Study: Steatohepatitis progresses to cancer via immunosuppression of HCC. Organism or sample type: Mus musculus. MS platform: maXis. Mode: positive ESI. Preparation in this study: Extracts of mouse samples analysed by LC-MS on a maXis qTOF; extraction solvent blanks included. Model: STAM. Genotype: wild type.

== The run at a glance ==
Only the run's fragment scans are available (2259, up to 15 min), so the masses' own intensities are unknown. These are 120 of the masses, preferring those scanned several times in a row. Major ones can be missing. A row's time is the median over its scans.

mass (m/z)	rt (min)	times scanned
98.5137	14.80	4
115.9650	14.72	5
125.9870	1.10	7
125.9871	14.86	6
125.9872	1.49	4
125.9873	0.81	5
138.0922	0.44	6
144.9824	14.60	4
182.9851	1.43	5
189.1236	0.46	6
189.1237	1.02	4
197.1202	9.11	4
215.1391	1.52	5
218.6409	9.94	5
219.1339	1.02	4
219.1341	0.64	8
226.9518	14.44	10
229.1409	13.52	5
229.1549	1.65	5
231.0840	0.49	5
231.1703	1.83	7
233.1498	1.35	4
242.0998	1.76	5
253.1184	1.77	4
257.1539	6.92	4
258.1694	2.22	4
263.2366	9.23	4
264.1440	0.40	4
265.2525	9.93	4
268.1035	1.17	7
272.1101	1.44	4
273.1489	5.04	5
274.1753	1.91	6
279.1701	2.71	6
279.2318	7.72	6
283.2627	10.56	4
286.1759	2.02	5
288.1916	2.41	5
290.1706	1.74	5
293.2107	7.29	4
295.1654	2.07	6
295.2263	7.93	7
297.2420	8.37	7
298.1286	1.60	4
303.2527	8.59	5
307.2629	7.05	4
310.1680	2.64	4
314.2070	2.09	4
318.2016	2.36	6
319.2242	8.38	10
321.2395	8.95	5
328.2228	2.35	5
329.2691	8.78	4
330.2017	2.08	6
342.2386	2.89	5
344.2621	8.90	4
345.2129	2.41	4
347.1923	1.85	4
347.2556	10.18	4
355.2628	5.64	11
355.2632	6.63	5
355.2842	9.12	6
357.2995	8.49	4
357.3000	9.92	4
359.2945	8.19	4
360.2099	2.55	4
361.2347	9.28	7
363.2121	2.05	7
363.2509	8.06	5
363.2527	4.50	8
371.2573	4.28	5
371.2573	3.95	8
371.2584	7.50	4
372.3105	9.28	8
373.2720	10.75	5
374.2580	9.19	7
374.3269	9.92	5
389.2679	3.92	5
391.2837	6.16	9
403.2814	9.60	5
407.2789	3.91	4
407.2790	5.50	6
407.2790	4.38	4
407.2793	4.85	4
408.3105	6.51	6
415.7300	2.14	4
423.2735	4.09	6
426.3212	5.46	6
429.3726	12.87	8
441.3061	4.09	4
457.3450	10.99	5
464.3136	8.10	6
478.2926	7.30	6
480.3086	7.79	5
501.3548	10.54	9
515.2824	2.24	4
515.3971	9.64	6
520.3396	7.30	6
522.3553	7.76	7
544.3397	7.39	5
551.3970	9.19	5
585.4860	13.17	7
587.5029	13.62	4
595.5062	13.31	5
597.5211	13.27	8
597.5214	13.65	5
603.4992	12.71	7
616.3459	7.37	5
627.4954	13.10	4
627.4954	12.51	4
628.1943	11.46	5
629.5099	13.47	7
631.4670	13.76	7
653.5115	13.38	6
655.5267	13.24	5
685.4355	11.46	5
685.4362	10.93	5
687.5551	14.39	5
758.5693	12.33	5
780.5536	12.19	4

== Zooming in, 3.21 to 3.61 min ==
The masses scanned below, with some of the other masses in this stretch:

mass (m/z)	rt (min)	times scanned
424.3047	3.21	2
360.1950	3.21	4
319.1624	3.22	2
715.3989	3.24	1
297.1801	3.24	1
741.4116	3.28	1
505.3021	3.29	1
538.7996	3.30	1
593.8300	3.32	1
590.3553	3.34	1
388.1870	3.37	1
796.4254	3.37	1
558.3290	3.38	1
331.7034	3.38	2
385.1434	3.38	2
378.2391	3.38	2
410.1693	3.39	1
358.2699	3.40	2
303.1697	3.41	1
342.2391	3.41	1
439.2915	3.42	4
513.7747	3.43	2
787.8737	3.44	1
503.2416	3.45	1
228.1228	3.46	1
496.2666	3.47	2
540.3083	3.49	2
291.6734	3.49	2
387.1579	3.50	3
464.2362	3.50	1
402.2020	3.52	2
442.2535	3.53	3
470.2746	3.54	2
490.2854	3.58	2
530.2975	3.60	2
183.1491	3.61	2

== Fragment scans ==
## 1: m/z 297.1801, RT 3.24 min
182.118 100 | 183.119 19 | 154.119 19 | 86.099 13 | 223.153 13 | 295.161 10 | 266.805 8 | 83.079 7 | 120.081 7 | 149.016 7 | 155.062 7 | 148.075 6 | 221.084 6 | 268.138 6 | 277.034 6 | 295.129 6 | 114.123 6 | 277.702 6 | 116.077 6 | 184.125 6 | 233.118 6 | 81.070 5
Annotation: C15H25N2O4+; most likely C15H24N2O4 as [M+H]+. No structure assigned. A better scan would help confirm this.
Peaks: 81.070 = C6H9+; 120.081 = C8H10N+; 148.075 = C9H10NO+; 155.062 = C10H7N2+; 182.118 = C10H16NO2+; 233.118 = C14H17O3+

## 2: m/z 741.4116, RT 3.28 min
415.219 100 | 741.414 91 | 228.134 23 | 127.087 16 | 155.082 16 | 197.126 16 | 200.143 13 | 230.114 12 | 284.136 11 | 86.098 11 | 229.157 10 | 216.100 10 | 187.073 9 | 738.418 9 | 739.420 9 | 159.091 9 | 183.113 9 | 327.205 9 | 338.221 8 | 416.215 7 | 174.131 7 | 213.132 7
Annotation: Low-mass fragments fit 155.082 C7H11N2O2+, 127.087 C6H11N2O+. No formula scored well. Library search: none.

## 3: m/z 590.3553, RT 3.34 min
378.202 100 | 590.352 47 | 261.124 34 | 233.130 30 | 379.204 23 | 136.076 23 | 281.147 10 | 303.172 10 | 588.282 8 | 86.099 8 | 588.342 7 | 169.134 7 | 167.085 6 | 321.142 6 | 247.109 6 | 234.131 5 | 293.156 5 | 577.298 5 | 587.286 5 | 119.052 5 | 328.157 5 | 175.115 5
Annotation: Tentative composition C30H48N5O7+.

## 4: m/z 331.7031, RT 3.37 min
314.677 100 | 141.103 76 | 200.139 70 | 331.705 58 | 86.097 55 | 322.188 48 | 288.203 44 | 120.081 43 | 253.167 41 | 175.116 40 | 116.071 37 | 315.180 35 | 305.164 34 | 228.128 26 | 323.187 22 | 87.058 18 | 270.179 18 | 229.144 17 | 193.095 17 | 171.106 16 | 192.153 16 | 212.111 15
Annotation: Losses from the precursor: NH3 to 314.677. Low-mass fragments fit 120.081 C8H10N+, 116.071 C5H10NO2+, 86.097 C5H12N+. Commonly read as 120.081 (phenylalanine immonium), 86.097 (leucine or isoleucine immonium), though other structures fit. No formula scored well. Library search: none.

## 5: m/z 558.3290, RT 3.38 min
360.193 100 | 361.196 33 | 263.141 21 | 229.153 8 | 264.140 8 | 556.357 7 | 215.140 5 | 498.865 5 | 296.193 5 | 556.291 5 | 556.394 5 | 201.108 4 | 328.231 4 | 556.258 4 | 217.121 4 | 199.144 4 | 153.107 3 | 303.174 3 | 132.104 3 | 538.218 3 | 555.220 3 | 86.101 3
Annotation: C29H44N5O6+; most likely C29H43N5O6 as [M+H]+. No structure assigned.
Peaks: 215.140 = C10H19N2O3+; 263.141 = C14H19N2O3+; 264.140 = C18H18NO+; 296.193 = C10H26N5O5+; 360.193 = C19H26N3O4+

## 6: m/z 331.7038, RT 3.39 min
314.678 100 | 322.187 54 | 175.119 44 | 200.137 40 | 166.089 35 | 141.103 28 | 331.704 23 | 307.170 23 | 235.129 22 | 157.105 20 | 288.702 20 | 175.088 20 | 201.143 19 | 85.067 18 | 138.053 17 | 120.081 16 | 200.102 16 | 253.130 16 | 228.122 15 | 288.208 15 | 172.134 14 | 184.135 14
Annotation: Losses from the precursor: NH3 to 314.678. No formula scored well. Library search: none.

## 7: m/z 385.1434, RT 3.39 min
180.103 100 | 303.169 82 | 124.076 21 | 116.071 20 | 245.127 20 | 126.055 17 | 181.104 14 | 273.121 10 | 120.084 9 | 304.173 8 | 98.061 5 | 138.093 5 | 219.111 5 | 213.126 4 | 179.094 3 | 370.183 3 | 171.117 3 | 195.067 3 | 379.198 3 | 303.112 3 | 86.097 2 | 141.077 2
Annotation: Tentative composition C17H25N2O6S+. A better scan would help confirm this.
Peaks: 98.061 = C5H8NO+; 116.071 = C5H10NO2+; 120.084 = C5H14NS+; 124.076 = C7H10NO+; 126.055 = C6H8NO2+; 180.103 = C10H14NO2+

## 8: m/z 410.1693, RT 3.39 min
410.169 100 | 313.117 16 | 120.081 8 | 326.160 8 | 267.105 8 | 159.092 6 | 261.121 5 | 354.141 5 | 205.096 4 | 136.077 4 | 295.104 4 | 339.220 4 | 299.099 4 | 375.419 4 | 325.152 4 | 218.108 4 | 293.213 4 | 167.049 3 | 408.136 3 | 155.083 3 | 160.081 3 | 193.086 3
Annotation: C20H25N3NaO5+; most likely C20H25N3O5 as [M+Na]+. No structure assigned. Class: Carboxylic acids and derivatives. Another ion of the same compound would help confirm this.
Peaks: 120.081 = C8H10N+; 136.077 = C8H10NO+; 159.092 = C10H11N2+; 193.086 = C11H13O3+; 205.096 = C9H14N2NaO2+; 313.117 = C15H18N2NaO4+; 325.152 = C17H22N2NaO3+; 410.169 = C20H25N3NaO5+ (precursor)

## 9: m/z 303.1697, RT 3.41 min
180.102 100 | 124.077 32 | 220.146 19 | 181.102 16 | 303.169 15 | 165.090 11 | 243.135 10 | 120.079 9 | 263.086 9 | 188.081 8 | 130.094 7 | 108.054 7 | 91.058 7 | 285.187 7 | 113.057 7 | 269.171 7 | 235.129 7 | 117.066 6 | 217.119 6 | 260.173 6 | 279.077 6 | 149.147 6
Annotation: C17H23N2O3+; most likely C17H22N2O3 as [M+H]+. No structure assigned.
Peaks: 117.066 = C4H9N2O2+; 124.077 = C7H10NO+; 180.102 = C10H14NO2+; 220.146 = C14H20O2+•; 303.169 = C17H23N2O3+ (precursor)

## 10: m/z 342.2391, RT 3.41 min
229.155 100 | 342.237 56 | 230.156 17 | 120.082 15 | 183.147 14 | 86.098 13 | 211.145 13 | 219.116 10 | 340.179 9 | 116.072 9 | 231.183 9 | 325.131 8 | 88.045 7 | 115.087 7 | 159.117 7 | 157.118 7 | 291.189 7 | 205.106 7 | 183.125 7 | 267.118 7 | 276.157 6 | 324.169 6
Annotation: Low-mass fragments fit 159.117 C12H15+, 120.082 C8H10N+, 115.087 C5H11N2O+. Ranked ion formulas (unconfirmed): C17H32N3O4+, score 0.08. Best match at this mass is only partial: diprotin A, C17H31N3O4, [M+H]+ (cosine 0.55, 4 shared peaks).

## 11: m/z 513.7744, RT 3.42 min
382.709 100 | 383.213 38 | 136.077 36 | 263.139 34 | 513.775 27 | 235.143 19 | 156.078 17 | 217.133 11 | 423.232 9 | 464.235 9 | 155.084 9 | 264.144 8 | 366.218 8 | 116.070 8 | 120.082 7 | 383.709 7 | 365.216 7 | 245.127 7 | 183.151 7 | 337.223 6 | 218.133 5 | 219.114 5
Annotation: Low-mass fragments fit 120.082 C8H10N+, 116.070 C5H10NO2+. No formula scored well. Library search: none.

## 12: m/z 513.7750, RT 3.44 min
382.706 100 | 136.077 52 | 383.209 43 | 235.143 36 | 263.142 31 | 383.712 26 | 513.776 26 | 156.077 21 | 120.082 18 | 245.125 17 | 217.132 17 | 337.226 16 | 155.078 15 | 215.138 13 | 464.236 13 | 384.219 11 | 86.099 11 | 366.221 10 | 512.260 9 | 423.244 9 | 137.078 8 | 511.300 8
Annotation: Low-mass fragments fit 156.077 C6H10N3O2+, 136.077 C8H10NO+. Commonly read as 136.077 (tyrosine immonium), though other structures fit. No formula scored well. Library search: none.

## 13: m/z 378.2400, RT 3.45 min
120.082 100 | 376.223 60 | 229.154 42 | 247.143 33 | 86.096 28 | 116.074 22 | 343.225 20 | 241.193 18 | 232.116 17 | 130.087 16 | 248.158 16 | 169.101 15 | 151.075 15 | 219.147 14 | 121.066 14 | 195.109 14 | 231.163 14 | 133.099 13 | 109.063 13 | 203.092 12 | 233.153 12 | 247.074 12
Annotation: Composition C20H32N3O4+; not identified further. A better scan would help confirm this.

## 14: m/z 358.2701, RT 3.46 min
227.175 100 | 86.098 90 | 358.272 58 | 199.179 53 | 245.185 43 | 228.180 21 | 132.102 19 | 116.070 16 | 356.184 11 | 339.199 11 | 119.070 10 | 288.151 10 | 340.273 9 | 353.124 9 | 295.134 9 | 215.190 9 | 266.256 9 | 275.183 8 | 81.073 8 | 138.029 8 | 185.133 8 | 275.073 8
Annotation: Tentative composition C18H36N3O4+. A better scan would help confirm this.

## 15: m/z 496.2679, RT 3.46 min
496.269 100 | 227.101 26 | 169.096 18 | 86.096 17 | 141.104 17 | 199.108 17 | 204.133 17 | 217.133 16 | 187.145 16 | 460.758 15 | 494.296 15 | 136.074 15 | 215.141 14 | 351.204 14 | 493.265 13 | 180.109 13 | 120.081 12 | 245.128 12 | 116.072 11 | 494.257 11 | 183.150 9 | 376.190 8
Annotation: Low-mass fragments fit 120.081 C8H10N+, 86.096 C5H12N+. Commonly read as 120.081 (phenylalanine immonium), 86.096 (leucine or isoleucine immonium), though other structures fit. No formula scored well. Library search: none.

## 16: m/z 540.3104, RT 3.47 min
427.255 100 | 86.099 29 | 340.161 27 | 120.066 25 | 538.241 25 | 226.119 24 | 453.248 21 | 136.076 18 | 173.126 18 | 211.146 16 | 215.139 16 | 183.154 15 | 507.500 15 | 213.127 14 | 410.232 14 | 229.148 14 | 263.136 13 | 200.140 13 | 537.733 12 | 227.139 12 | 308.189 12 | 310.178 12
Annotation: Low-mass fragments fit 136.076 C8H10NO+, 120.066 C4H10NO3+. Commonly read as 136.076 (tyrosine immonium), though other structures fit. No formula scored well. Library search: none.

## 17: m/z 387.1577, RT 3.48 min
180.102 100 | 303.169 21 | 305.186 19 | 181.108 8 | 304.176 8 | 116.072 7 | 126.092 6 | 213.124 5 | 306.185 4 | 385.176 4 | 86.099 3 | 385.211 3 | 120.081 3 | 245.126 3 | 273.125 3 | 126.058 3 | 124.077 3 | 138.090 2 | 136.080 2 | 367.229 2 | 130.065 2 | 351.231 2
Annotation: Low-mass fragments fit 126.092 C7H12NO+. Ranked ion formulas (unconfirmed): C17H27N2O6S+, score 0.26. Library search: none.

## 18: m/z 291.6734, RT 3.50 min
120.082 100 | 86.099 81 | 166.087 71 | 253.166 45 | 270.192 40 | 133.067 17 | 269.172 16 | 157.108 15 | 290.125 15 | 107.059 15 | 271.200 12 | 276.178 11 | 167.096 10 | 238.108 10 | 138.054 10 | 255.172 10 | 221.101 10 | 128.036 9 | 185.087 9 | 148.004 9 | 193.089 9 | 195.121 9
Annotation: No formula scored well. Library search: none.

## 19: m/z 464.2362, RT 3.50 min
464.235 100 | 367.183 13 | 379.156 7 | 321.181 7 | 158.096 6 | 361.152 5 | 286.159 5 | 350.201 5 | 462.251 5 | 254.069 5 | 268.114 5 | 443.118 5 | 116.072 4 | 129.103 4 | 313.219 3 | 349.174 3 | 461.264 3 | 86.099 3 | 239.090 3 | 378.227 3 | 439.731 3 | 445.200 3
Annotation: Low-mass fragments fit 129.103 C6H13N2O+, 116.072 C5H10NO2+. No formula scored well. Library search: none.

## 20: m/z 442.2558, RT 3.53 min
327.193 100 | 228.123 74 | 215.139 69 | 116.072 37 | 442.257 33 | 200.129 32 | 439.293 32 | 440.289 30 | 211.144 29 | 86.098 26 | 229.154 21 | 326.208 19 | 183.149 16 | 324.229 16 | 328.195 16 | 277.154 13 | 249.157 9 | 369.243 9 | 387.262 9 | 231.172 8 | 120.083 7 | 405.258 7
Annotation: [M+H]+ of C21H35N3O7; a weak lead is COC(=O)CCC(=O)NC(CC(C)C)C(=O)NC(C(=O)N1CCCC1C(=O)O)C(C)C or something close to it.
Peaks: 116.072 = C5H10NO2+; 183.149 = C10H19N2O+; 200.129 = C10H18NO3+; 211.144 = C11H19N2O2+; 228.123 = C11H18NO4+; 231.172 = C11H23N2O3+; 324.229 = C17H30N3O3+; 326.208 = C16H28N3O4+; 327.193 = C16H27N2O5+; 442.257 = C21H36N3O7+ (precursor)
Ranked candidates for C21H35N3O7 [M+H]+: COC(=O)CCC(=O)NC(CC(C)C)C(=O)NC(C(=O)N1CCCC1C(=O)O)C(C)C: 11%; CC(C)CC(NC(=O)CCCC(=O)O)C(=O)NC(C(=O)N1CCCC1C(=O)O)C(C)C (in silico): 3%; none of these: 86%

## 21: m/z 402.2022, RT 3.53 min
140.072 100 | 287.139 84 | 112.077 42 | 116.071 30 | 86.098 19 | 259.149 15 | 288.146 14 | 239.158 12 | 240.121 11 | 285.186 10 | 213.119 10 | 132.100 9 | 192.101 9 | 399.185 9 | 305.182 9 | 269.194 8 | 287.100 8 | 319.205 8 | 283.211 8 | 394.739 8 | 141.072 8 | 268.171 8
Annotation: C21H28N3O5+; most likely C21H27N3O5 as [M+H]+. No structure assigned.

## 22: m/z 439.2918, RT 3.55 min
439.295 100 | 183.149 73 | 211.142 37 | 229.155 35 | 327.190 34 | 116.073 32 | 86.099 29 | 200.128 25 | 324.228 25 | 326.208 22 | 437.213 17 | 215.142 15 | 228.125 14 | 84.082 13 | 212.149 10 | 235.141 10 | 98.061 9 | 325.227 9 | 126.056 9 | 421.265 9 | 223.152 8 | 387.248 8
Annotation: Composition C22H39N4O5+; not identified further. A better scan would help confirm this.

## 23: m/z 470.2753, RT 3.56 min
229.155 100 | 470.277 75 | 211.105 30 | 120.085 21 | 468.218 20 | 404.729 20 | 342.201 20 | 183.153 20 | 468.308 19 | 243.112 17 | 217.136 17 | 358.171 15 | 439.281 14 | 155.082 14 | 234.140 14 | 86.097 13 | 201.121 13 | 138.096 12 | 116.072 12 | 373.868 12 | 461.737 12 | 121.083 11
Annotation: Low-mass fragments fit 86.097 C5H12N+. No formula scored well. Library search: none.

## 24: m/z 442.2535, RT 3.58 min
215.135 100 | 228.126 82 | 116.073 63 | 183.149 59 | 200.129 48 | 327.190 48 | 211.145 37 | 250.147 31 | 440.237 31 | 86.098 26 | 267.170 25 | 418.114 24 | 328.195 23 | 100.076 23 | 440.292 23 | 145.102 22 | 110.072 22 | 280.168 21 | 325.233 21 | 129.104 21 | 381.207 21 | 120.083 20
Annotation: Composition C21H36N3O7+; not identified further. A better scan would help confirm this.

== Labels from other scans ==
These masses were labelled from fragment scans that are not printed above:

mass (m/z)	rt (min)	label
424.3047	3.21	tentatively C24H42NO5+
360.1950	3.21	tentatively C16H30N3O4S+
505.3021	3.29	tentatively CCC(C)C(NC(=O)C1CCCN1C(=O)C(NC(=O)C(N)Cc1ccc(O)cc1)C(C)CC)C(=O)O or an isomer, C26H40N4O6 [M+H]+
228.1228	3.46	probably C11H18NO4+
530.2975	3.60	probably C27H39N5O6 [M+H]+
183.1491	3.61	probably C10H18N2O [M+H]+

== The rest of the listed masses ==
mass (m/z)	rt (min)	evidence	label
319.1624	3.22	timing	probably [M+Na]+ of the molecule that gives 297.1801 (C15H24N2O4)
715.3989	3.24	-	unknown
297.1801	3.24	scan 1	probably C15H24N2O4 [M+H]+
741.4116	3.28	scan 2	unknown
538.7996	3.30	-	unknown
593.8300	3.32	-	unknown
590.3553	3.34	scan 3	tentatively C30H48N5O7+
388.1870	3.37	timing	probably [M+H]+ of the molecule that gives 410.1693 (C20H25N3O5)
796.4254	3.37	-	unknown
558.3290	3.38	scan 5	probably C29H43N5O6 [M+H]+
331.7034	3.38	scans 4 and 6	unknown
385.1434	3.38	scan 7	tentatively C17H25N2O6S+
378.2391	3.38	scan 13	probably C20H32N3O4+
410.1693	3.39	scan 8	probably C20H25N3O5 [M+Na]+
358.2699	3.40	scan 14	tentatively C18H36N3O4+
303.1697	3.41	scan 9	probably C17H22N2O3 [M+H]+
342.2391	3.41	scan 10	unknown
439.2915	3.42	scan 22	probably C22H39N4O5+
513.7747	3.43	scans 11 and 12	unknown
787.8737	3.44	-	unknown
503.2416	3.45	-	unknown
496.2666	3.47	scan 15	unknown
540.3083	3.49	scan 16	unknown
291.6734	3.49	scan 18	unknown
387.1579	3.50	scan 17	unknown
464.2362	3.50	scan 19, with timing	probably [M+Na]+ of the molecule that gives 442.2535 (C21H35N3O7)
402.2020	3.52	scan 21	probably C21H27N3O5 [M+H]+
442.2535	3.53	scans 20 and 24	tentatively COC(=O)CCC(=O)NC(CC(C)C)C(=O)NC(C(=O)N1CCCC1C(=O)O)C(C)C or an isomer, C21H35N3O7 [M+H]+
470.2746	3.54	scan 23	unknown
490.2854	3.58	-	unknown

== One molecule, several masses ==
- At 3.24 min, 2 masses probably come from one molecule, C15H24N2O4: 297.1801 [M+H]+ and 319.1624 [M+Na]+.
- At 3.39 min, 2 masses probably come from one molecule, C20H25N3O5: 410.1693 [M+Na]+ and 388.1870 [M+H]+.
- At 3.53 min, 2 masses probably come from one molecule, tentatively COC(=O)CCC(=O)NC(CC(C)C)C(=O)NC(C(=O)N1CCCC1C(=O)O)C(C)C or an isomer (C21H35N3O7): 442.2535 [M+H]+ and 464.2362 [M+Na]+.